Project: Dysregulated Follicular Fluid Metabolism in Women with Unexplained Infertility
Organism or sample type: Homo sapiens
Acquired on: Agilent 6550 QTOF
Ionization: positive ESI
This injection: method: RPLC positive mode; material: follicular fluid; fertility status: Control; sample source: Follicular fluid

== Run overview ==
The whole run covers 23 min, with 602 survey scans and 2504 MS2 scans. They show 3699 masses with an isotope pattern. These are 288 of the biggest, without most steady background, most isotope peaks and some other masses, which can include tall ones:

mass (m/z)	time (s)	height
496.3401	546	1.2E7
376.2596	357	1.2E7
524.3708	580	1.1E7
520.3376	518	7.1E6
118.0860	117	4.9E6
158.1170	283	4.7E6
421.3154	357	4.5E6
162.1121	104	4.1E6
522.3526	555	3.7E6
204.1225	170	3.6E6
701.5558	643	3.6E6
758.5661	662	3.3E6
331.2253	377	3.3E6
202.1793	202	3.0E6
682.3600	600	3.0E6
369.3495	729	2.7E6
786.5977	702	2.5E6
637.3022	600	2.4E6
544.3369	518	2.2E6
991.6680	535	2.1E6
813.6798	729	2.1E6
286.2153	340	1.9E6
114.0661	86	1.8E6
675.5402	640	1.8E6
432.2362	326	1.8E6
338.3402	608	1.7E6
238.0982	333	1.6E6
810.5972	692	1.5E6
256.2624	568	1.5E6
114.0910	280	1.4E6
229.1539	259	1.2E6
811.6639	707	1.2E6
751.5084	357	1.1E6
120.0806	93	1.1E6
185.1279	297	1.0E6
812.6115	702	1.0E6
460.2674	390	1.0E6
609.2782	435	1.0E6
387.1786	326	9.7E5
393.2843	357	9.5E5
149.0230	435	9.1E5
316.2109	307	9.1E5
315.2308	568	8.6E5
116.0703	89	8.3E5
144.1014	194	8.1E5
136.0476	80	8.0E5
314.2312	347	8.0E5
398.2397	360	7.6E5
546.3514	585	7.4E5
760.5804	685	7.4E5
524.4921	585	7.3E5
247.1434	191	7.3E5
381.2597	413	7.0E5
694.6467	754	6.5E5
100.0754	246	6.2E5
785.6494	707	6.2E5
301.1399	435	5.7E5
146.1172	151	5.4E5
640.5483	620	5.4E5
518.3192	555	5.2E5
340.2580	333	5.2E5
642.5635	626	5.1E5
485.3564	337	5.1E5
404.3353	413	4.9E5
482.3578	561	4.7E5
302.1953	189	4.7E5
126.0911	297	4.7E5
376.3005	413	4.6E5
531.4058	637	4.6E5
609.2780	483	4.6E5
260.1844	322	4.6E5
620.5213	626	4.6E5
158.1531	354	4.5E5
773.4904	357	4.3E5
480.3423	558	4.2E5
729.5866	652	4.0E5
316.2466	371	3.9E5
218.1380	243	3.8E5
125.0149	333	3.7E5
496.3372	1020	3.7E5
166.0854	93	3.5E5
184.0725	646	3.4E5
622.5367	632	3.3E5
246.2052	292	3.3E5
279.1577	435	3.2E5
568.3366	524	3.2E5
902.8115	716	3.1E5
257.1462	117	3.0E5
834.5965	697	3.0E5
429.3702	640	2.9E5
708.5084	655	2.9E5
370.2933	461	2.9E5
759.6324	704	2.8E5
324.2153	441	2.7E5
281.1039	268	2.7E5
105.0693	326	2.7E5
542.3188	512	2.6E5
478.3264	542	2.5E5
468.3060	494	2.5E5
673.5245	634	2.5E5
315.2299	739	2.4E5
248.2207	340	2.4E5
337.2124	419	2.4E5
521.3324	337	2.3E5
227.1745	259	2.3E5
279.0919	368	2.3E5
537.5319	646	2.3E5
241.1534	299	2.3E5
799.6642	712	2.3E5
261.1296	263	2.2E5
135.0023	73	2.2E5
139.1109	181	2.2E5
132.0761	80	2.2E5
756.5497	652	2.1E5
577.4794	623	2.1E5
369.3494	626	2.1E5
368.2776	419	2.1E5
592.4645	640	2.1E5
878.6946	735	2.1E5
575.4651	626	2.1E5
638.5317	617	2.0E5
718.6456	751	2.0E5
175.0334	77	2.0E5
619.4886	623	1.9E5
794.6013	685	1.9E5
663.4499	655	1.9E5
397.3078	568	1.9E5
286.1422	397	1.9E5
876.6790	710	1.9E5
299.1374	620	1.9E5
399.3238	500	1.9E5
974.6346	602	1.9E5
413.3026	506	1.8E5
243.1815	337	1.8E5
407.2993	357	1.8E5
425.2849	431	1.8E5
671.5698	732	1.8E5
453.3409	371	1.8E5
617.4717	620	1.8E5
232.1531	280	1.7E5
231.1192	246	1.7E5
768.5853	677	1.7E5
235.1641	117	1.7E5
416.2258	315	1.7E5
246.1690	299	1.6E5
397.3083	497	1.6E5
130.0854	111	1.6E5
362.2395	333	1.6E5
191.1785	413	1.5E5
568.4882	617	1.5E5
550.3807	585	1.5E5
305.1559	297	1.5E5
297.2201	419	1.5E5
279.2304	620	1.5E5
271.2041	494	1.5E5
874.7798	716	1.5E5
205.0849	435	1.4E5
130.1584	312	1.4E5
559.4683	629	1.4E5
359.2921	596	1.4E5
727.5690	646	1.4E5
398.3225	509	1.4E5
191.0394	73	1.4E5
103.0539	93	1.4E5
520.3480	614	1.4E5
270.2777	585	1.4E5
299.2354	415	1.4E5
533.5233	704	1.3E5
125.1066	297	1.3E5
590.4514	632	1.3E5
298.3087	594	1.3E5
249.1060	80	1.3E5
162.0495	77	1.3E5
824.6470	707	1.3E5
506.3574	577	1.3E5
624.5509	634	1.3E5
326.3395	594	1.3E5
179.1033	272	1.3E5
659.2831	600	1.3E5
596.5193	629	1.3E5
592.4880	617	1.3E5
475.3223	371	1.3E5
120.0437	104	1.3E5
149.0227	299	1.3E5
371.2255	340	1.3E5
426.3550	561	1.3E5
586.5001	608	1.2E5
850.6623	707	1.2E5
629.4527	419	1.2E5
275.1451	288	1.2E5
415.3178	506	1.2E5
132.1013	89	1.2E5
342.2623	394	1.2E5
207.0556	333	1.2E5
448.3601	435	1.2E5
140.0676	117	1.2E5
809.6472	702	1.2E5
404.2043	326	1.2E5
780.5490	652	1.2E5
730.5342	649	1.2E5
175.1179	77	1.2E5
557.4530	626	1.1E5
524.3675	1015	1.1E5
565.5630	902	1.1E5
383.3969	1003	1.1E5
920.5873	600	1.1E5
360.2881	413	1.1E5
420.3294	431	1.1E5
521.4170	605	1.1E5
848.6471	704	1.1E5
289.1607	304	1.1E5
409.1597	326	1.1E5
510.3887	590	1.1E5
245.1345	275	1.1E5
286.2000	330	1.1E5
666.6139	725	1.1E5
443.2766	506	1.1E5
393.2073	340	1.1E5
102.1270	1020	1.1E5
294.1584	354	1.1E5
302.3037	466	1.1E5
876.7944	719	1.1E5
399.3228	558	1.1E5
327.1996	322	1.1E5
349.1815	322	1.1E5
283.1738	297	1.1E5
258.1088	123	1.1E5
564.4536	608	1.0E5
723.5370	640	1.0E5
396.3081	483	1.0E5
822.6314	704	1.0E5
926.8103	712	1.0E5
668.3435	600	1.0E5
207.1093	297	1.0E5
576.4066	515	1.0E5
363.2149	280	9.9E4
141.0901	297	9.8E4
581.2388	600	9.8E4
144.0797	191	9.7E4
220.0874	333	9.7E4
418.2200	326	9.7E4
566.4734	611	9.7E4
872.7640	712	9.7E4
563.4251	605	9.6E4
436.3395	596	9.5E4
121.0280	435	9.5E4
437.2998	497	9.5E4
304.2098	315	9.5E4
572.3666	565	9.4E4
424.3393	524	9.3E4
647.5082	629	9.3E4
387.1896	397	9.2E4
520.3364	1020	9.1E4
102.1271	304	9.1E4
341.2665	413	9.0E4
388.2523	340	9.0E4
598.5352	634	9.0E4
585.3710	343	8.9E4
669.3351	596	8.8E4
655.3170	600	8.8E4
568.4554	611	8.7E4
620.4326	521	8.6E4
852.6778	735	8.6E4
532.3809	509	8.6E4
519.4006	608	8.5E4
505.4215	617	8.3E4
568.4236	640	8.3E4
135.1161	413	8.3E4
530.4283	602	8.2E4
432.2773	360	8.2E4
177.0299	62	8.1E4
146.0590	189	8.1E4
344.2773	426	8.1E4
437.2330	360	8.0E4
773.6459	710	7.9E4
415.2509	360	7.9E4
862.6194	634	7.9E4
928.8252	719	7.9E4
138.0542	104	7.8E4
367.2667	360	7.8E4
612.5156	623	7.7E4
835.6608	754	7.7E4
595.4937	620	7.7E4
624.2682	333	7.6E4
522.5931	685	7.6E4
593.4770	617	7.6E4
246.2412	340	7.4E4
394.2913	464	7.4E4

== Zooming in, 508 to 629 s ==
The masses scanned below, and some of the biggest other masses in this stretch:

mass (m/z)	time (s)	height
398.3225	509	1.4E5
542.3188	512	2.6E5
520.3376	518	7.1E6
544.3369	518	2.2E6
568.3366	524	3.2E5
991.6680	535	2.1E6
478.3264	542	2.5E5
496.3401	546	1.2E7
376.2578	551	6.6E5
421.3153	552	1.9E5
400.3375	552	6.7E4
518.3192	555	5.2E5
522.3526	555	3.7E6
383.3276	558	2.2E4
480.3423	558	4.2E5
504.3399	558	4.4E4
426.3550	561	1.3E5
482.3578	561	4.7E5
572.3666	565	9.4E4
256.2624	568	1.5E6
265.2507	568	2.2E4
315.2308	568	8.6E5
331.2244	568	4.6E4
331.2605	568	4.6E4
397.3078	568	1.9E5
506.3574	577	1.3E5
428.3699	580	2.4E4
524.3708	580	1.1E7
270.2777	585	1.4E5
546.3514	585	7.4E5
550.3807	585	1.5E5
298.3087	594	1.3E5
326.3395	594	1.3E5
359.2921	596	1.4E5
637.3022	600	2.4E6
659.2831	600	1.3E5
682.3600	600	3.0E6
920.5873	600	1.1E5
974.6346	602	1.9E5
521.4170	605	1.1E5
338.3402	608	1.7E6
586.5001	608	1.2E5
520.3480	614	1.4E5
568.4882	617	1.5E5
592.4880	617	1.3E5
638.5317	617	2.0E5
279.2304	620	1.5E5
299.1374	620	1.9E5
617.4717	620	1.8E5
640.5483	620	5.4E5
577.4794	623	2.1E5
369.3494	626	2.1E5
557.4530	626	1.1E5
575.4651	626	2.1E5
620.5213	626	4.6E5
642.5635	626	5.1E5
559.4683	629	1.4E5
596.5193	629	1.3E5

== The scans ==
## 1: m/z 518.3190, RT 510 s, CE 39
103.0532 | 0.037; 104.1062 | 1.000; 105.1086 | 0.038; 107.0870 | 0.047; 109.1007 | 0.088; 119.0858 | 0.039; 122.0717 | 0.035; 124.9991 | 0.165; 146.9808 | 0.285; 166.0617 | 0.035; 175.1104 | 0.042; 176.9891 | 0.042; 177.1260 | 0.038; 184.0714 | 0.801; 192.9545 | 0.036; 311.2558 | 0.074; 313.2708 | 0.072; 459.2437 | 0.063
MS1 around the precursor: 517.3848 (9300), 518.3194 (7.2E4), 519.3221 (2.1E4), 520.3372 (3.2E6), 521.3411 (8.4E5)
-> Probably LPC 16:0, C24H50NO7P, as [M+Na]+. Another ion of the same compound would help confirm this. Confidence 0.72.
Annotated peaks: 104.1062 C5H14NO+; 109.1007 C8H13+; 146.9808 C2H5NaO4P+; 175.1104 C12H15O+; 311.2558 C19H35O3+; 313.2708 C19H37O3+; 459.2437 C21H41NaO7P+ (C3H9N lost)

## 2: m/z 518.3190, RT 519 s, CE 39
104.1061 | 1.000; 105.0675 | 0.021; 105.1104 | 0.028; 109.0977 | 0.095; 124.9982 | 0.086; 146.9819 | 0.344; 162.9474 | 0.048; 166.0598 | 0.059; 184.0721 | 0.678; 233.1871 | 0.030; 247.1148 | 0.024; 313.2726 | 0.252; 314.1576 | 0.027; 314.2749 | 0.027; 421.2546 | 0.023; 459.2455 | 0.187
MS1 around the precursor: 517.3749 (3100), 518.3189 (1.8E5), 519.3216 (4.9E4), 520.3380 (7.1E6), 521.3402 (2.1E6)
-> [M+Na]+ of LPC 16:0, C24H50NO7P. Confidence 0.92.
Annotated peaks: 104.1061 C5H14NO+; 313.2726 C19H37O3+; 459.2455 C21H41NaO7P+ (C3H9N lost)

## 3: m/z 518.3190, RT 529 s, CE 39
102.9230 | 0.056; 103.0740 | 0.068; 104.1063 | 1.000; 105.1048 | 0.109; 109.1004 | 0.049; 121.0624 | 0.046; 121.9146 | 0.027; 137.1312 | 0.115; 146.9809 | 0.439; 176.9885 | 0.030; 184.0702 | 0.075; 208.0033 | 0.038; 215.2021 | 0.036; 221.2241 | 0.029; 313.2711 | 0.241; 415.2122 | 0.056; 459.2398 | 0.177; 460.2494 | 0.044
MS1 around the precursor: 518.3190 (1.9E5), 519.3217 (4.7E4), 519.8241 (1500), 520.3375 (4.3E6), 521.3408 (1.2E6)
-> [M+Na]+ of LPC 16:0, C24H50NO7P. Confidence 0.92.
Annotated peaks: 103.0740 C5H11O2+; 104.1063 C5H14NO+; 109.1004 C8H13+; 121.0624 C6H10NaO+; 137.1312 C10H17+; 146.9809 C2H5NaO4P+; 313.2711 C19H37O3+

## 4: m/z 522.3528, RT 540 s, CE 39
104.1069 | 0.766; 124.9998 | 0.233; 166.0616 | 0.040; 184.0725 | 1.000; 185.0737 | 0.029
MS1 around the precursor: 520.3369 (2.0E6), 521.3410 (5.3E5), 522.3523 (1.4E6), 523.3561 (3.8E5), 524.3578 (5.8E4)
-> Lipid: LPC 18:1 (C26H52NO7P, [M+H]+). Double-bond position and branching are not determined.
Annotated peaks: 104.1069 C5H14NO+; 124.9998 C2H6O4P+; 166.0616 C5H13NO3P+; 184.0725 C5H15NO4P+

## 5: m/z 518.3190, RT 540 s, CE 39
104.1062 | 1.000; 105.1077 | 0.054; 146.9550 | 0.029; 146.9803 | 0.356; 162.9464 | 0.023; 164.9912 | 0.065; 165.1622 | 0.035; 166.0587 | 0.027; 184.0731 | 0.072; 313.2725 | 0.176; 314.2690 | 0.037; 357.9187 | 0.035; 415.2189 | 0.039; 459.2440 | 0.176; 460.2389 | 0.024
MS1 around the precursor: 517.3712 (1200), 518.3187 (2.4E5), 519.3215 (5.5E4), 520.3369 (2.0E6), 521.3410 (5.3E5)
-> Tentative: LPC 16:0 (C24H50NO7P, [M+Na]+).
Annotated peaks: 104.1062 C5H14NO+; 146.9803 C2H5NaO4P+; 313.2725 C19H37O3+; 415.2189 C19H37NaO6P+

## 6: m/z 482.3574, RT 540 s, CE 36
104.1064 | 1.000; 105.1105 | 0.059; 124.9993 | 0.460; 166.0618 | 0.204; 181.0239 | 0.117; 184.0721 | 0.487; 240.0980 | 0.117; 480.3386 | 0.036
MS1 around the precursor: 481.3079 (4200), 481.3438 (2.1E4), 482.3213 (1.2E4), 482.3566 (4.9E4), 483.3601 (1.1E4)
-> LPC O-16:0, C24H52NO6P, [M+H]+ (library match). The spectrum gives chain length, not branching or attachment site. Class: ether lysophosphatidylcholine.
Annotated peaks: 104.1064 C5H14NO+; 124.9993 C2H6O4P+; 181.0239 C5H10O5P+; 184.0721 C5H15NO4P+; 240.0980 C8H19NO5P+

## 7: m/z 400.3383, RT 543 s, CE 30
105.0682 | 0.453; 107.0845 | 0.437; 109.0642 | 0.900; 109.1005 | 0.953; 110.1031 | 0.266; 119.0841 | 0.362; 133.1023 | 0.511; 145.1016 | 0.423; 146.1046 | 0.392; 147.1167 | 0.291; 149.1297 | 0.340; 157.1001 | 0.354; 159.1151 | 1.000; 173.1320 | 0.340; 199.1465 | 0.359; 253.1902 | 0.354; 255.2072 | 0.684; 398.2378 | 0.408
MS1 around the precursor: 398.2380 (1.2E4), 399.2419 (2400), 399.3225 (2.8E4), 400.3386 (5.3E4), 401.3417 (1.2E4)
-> Tentative composition C23H46NO4+. A better scan would help confirm this.

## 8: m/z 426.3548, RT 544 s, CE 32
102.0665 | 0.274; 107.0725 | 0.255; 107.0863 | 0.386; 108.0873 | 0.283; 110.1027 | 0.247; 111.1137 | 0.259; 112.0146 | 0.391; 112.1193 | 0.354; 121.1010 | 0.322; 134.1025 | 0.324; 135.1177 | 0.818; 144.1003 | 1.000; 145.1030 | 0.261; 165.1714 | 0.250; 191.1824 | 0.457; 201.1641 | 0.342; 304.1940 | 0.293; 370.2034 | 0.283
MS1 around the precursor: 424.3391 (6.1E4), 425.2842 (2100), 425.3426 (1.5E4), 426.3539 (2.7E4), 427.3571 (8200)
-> Tentative composition C25H48NO4+.

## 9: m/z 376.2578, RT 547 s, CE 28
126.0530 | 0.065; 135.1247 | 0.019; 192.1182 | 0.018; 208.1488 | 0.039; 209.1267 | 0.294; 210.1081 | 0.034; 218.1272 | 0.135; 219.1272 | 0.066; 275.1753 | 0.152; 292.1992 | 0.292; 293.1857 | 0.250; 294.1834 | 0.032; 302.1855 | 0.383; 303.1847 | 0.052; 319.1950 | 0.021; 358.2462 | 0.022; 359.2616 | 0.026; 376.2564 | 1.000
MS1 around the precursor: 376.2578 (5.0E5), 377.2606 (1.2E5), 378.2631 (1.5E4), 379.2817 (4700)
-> [M+H]+ of C21H33N3O3; best candidate, uncertain: CC(C)(C)C(=O)Nc1cc(NC(=O)C(C)(C)C)cc(NC(=O)C(C)(C)C)c1. Confidence 0.52. Class: Benzene and substituted derivatives.
Candidates for C21H33N3O3 [M+H]+, with the chance of each: 0.52 CC(C)(C)C(=O)Nc1cc(NC(=O)C(C)(C)C)cc(NC(=O)C(C)(C)C)c1; 0.48 not listed
Annotated peaks: 209.1267 C11H17N2O2+; 218.1272 C12H16N3O+; 292.1992 C16H26N3O2+ (C5H8O lost); 293.1857 C19H23N3+•; 294.1834 C20H24NO+; 358.2462 C21H32N3O2+ (H2O lost); 376.2564 precursor

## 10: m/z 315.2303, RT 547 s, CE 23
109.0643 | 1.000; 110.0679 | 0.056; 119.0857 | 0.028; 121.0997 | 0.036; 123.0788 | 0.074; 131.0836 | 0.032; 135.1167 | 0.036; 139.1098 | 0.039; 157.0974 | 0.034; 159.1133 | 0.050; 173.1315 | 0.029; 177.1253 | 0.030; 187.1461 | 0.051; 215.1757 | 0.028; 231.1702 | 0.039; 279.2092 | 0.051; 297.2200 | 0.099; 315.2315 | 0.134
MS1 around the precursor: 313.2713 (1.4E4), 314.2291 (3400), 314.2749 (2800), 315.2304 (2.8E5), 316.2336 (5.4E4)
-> [M+H]+ of C21H30O2; best candidate, uncertain: progesterone, CC(=O)C1CCC2C3CCC4=CC(=O)CCC4(C)C3CCC12C. Confidence 0.58. Class: Steroids and steroid derivatives.
Candidates for C21H30O2 [M+H]+, with the chance of each: 0.58 progesterone, CC(=O)C1CCC2C3CCC4=CC(=O)CCC4(C)C3CCC12C; 0.08 C=C1CCC(O)CC1=CC=C1CCCC2(C)C(C(C)=O)CCC12; 0.07 CC(=O)C1CCC2C1CCC1(C)C2CCC2=CC(=O)CCC21C; 0.04 CC(C)C12CCC3C(CCC4=CC(=O)CCC43C)C1CCC2=O; 0.23 not listed
Annotated peaks: 109.0643 C7H9O+; 123.0788 C8H11O+; 187.1461 C14H19+; 279.2092 C21H27+ (2 H2O lost); 297.2200 C21H29O+ (H2O lost); 315.2315 precursor

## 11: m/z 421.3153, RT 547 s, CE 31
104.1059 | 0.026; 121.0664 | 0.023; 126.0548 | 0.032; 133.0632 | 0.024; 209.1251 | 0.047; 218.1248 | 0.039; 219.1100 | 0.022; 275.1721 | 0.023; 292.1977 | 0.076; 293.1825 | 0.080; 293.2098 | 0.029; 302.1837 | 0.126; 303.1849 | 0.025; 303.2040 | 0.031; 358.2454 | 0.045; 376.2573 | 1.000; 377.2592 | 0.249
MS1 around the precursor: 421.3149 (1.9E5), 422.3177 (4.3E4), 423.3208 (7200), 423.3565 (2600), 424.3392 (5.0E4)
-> Mass differences fit C2H7N to 376.2573. Candidate ion formulas, none certain: C23H41N4O3+ 0.28. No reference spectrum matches.

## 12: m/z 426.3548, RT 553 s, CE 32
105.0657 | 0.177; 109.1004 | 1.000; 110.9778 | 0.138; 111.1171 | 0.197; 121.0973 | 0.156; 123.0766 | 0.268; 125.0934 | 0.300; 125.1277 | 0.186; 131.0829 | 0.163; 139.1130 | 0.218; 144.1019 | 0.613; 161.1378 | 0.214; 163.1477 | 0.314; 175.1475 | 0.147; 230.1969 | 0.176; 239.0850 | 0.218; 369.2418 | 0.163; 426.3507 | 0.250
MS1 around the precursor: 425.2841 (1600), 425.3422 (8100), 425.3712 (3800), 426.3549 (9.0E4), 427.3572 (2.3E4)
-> Tentative composition C25H48NO4+.

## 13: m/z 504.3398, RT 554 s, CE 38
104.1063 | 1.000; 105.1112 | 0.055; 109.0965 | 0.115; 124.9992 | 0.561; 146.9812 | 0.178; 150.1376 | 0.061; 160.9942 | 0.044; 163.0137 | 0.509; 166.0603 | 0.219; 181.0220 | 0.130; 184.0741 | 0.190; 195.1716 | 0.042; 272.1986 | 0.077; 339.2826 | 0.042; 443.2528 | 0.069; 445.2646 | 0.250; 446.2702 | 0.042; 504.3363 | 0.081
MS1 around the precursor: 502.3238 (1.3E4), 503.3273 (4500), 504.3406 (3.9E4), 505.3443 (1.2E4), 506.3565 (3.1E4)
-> This mass peaks at the same time as that of scan 6, and together they fit one molecule, C24H52NO6P, as [M+H]+ there and [M+Na]+ here. Probably LPC O-16:0, C24H52NO6P, as [M+Na]+. Another ion of the same compound would help confirm this. Confidence 0.85.
Annotated peaks: 104.1063 C5H14NO+; 146.9812 C2H5NaO4P+; 181.0220 C3H11NaO5P+; 195.1716 C11H24NaO+; 272.1986 C18H26NO+; 445.2646 C21H43NaO6P+ (C3H9N lost); 504.3363 precursor

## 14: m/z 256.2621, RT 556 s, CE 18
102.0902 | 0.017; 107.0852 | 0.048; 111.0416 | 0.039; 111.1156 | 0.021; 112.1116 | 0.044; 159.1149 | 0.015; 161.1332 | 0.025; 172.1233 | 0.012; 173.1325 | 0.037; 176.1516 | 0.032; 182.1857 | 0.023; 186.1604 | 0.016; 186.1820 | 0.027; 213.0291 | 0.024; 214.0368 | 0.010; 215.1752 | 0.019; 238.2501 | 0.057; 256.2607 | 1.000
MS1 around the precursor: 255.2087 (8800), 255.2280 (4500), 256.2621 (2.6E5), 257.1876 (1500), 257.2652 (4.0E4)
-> Tentative composition C16H34NO+. May be an in-source fragment.

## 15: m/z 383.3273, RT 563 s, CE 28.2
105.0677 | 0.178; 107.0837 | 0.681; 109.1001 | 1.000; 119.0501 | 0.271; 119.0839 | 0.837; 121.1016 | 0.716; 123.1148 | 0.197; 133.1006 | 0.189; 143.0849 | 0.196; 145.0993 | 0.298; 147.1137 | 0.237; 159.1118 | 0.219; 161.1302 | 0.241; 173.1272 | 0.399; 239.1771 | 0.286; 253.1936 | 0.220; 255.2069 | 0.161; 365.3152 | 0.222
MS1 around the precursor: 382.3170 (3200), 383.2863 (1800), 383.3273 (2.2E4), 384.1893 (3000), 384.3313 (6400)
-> Tentative composition C27H43O+. The call may need more than this one scan.

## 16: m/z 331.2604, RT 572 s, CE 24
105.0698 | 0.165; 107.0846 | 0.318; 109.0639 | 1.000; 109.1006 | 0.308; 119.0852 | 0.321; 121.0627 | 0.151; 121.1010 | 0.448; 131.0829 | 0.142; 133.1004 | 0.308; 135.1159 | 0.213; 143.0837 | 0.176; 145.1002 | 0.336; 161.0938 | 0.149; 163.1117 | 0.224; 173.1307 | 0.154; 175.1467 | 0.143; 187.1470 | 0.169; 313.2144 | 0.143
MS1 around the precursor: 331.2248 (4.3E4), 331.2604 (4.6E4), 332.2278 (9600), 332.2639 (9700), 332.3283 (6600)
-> Composition C22H35O2+; not identified further. Confidence 0.94.
Annotated peaks: 105.0698 C8H9+; 107.0846 C8H11+; 109.0639 C7H9O+; 109.1006 C8H13+; 119.0852 C9H11+; 121.1010 C9H13+; 133.1004 C10H13+; 135.1159 C10H15+; 143.0837 C11H11+; 145.1002 C11H13+; 163.1117 C11H15O+; 173.1307 C13H17+; 175.1467 C13H19+; 187.1470 C14H19+

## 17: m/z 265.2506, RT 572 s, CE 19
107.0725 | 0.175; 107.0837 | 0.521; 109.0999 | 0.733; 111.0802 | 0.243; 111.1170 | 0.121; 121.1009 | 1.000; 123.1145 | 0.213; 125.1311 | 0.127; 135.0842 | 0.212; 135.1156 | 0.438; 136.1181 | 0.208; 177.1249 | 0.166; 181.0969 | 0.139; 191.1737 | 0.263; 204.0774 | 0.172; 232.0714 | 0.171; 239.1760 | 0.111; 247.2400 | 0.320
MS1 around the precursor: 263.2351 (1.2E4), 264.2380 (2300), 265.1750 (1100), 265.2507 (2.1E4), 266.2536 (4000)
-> Composition C18H33O+; not identified further. Confidence 0.99.
Annotated peaks: 109.0999 C8H13+; 111.0802 C7H11O+; 111.1170 C8H15+; 121.1009 C9H13+; 125.1311 C9H17+; 135.1156 C10H15+; 247.2400 C18H31+ (H2O lost)

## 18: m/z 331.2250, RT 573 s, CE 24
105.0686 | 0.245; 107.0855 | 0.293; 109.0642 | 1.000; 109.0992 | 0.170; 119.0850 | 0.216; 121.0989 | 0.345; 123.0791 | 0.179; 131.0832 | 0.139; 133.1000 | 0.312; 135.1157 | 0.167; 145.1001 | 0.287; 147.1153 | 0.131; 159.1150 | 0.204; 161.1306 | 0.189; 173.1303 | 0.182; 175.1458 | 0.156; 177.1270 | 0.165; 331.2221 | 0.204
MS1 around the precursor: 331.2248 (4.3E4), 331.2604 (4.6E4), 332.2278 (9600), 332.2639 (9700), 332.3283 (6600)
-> Likely 21-hydroxyprogesterone64-85-7, CC12CCC(=O)C=C1CCC1C2CCC2(C)C(C(=O)CO)CCC12 or a close isomer (C21H30O3, [M+H]+). Confidence 0.80. The spectrum may be mixed.
Candidates for C21H30O3 [M+H]+, with the chance of each: 0.44 21-hydroxyprogesterone64-85-7, CC12CCC(=O)C=C1CCC1C2CCC2(C)C(C(=O)CO)CCC12; 0.10 CC(=O)C1(O)CC(C)C2C3CCC4=CC(=O)CCC4C3CCC21C; 0.07 hydroxyprogesterone, CC(=O)C1(O)CCC2C3CCC4=CC(=O)CCC4(C)C3CCC21C; 0.07 CC1CC2=CC(=O)CCC2(C=O)C2CCC3(C)C(CCC3(C)O)C12; 0.06 CC1CC2C3CCC4=CC(=O)CCC4C3CCC2(C)C1C(=O)CO; 0.26 not listed
Annotated peaks: 105.0686 C8H9+; 107.0855 C8H11+; 109.0642 C7H9O+; 119.0850 C9H11+; 123.0791 C8H11O+; 133.1000 C10H13+; 135.1157 C10H15+; 145.1001 C11H13+; 147.1153 C11H15+; 159.1150 C12H15+; 161.1306 C12H17+; 177.1270 C12H17O+; 331.2221 precursor

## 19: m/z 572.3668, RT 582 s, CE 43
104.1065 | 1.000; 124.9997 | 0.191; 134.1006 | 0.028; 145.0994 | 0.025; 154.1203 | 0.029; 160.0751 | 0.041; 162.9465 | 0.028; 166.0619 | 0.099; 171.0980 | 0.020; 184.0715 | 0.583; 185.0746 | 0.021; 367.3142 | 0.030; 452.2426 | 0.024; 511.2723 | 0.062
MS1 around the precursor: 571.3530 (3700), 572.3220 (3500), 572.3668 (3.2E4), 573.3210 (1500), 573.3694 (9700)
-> [M+H]+ of LPC 22:4, C30H54NO7P. Confidence 0.92.
Annotated peaks: 104.1065 C5H14NO+; 124.9997 C2H6O4P+; 160.0751 C10H10NO+; 166.0619 C5H13NO3P+; 184.0715 C5H15NO4P+

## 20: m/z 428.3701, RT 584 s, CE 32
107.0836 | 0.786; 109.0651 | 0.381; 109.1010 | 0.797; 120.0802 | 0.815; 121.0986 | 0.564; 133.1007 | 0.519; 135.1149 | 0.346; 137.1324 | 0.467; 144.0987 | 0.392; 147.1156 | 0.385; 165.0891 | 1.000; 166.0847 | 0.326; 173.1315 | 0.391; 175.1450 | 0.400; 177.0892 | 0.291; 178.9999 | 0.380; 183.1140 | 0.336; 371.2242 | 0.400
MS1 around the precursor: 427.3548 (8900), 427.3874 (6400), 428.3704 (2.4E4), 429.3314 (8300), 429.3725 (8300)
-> Low-mass fragments fit 173.1315 C13H17+, 147.1156 C11H15+, 137.1324 C10H17+, 133.1007 C10H13+, 120.0802 C8H10N+, 109.1010 C8H13+. Often a marker: 120.0802 (phenylalanine immonium); isomers are possible. Formula: undetermined. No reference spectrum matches.

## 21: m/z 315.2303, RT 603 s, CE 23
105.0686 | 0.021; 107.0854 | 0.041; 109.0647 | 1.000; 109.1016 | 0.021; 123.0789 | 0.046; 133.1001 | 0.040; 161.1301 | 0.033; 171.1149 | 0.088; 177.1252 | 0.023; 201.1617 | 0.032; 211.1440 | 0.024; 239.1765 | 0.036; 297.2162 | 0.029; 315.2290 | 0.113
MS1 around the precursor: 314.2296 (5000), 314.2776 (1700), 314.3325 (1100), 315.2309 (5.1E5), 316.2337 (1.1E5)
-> [M+H]+ of C21H30O2; best candidate, uncertain: progesterone, CC(=O)C1CCC2C3CCC4=CC(=O)CCC4(C)C3CCC12C. Confidence 0.58. Class: Steroids and steroid derivatives.
Candidates for C21H30O2 [M+H]+, with the chance of each: 0.58 progesterone, CC(=O)C1CCC2C3CCC4=CC(=O)CCC4(C)C3CCC12C; 0.08 C=C1CCC(O)CC1=CC=C1CCCC2(C)C(C(C)=O)CCC12; 0.07 CC(=O)C1CCC2C1CCC1(C)C2CCC2=CC(=O)CCC21C; 0.04 CC(C)C12CCC3C(CCC4=CC(=O)CCC43C)C1CCC2=O; 0.23 not listed
Annotated peaks: 107.0854 C8H11+; 109.0647 C7H9O+; 123.0789 C8H11O+; 171.1149 C13H15+; 315.2290 precursor

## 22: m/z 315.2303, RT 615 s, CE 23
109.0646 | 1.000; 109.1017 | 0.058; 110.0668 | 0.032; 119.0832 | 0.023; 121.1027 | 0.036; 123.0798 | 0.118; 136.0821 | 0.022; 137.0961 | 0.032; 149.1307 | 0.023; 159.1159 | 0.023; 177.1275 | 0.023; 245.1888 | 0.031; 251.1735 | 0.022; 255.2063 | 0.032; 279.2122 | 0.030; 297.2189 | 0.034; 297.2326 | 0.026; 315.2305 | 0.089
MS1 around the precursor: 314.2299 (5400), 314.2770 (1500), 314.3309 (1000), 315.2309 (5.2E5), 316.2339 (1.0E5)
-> [M+H]+ of C21H30O2; a weak lead is progesterone, CC(=O)C1CCC2C3CCC4=CC(=O)CCC4(C)C3CCC12C or something close to it. The call may need more than this one scan. Confidence 0.59.
Candidates for C21H30O2 [M+H]+, with the chance of each: 0.43 progesterone, CC(=O)C1CCC2C3CCC4=CC(=O)CCC4(C)C3CCC12C; 0.06 C=C1CCC(O)CC1=CC=C1CCCC2(C)C(C(C)=O)CCC12; 0.05 CC(=O)C1CCC2C1CCC1(C)C2CCC2=CC(=O)CCC21C; 0.03 CC(C)C12CCC3C(CCC4=CC(=O)CCC43C)C1CCC2=O; 0.43 not listed
Annotated peaks: 109.0646 C7H9O+; 123.0798 C8H11O+; 315.2305 precursor

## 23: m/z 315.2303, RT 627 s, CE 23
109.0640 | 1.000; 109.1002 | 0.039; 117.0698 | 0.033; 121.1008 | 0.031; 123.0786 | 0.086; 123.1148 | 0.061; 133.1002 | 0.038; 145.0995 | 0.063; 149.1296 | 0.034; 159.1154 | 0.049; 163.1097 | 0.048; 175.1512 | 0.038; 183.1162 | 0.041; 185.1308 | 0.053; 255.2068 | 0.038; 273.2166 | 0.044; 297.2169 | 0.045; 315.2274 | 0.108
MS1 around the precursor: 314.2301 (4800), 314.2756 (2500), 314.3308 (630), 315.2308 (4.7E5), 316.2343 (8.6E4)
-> [M+H]+ of C21H30O2; best candidate, uncertain: progesterone, CC(=O)C1CCC2C3CCC4=CC(=O)CCC4(C)C3CCC12C. Confidence 0.57. Class: Steroids and steroid derivatives.
Candidates for C21H30O2 [M+H]+, with the chance of each: 0.57 progesterone, CC(=O)C1CCC2C3CCC4=CC(=O)CCC4(C)C3CCC12C; 0.08 C=C1CCC(O)CC1=CC=C1CCCC2(C)C(C(C)=O)CCC12; 0.07 CC(=O)C1CCC2C1CCC1(C)C2CCC2=CC(=O)CCC21C; 0.04 CC(C)C12CCC3C(CCC4=CC(=O)CCC43C)C1CCC2=O; 0.24 not listed
Annotated peaks: 109.0640 C7H9O+; 145.0995 C11H13+; 159.1154 C12H15+; 183.1162 C14H15+; 185.1308 C14H17+; 315.2274 precursor

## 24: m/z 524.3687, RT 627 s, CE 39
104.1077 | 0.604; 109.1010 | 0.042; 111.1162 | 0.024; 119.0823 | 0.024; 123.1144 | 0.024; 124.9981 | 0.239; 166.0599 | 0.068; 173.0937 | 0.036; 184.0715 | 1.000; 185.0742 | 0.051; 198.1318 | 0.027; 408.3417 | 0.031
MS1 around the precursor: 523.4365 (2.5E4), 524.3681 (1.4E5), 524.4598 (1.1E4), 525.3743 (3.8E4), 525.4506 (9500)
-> Lipid: LPC 18:0 (C26H54NO7P, [M+H]+).
Annotated peaks: 109.1010 C8H13+; 124.9981 C2H6O4P+; 184.0715 C5H15NO4P+

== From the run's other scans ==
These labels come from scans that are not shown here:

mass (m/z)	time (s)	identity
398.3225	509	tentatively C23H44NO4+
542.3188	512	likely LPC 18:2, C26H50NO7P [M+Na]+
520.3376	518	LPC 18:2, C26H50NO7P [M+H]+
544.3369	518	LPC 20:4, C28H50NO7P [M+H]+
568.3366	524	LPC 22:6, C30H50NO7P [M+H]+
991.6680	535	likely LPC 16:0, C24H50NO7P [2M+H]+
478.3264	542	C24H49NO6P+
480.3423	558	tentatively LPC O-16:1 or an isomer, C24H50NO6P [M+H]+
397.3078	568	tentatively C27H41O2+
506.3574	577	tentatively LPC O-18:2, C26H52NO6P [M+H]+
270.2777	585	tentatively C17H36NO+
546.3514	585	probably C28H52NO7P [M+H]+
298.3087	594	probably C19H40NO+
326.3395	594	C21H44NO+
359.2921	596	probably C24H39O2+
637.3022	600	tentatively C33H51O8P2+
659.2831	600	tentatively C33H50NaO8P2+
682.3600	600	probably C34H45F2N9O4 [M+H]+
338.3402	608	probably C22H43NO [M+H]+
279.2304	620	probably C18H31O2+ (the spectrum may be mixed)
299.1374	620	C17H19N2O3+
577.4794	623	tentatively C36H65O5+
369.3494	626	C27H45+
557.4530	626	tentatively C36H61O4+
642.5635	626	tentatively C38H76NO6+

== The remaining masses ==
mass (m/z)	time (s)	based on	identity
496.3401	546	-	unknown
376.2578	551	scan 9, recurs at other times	tentatively CC(C)(C)C(=O)Nc1cc(NC(=O)C(C)(C)C)cc(NC(=O)C(C)(C)C)c1, C21H33N3O3 [M+H]+, usually a lab contaminant (perhaps background, or a peak's tail)
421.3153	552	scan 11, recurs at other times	unknown (perhaps background, or a peak's tail)
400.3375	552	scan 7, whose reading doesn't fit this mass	unknown
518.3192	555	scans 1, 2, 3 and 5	likely LPC 16:0, C24H50NO7P [M+Na]+
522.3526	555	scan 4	LPC 18:1, C26H52NO7P [M+H]+
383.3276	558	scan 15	tentatively C27H43O+
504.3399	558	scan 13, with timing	probably [M+Na]+ of the molecule that gives 482.3578 (putatively LPC O-16:0)
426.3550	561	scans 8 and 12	tentatively C25H48NO4+
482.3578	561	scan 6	putatively LPC O-16:0, C24H52NO6P [M+H]+
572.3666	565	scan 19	LPC 22:4, C30H54NO7P [M+H]+
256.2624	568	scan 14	tentatively C16H34NO+
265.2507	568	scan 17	C18H33O+
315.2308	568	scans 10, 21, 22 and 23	tentatively progesterone, C21H30O2 [M+H]+
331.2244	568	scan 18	likely 21-hydroxyprogesterone64-85-7 or an isomer, C21H30O3 [M+H]+ (the spectrum may be mixed)
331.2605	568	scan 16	C22H35O2+
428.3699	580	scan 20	unknown
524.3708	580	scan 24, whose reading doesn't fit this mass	unknown
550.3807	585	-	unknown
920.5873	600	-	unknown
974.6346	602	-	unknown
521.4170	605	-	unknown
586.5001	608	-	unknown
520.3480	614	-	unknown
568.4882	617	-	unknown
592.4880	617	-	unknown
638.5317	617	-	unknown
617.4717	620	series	probably an ethoxylated polymer, one of a series with steps of C2H4O
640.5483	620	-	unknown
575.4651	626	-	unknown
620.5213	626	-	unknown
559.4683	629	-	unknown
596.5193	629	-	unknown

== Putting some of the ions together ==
- At 561 s, 2 masses probably come from one molecule, putatively LPC O-16:0 (C24H52NO6P): 482.3578 [M+H]+ and 504.3399 [M+Na]+.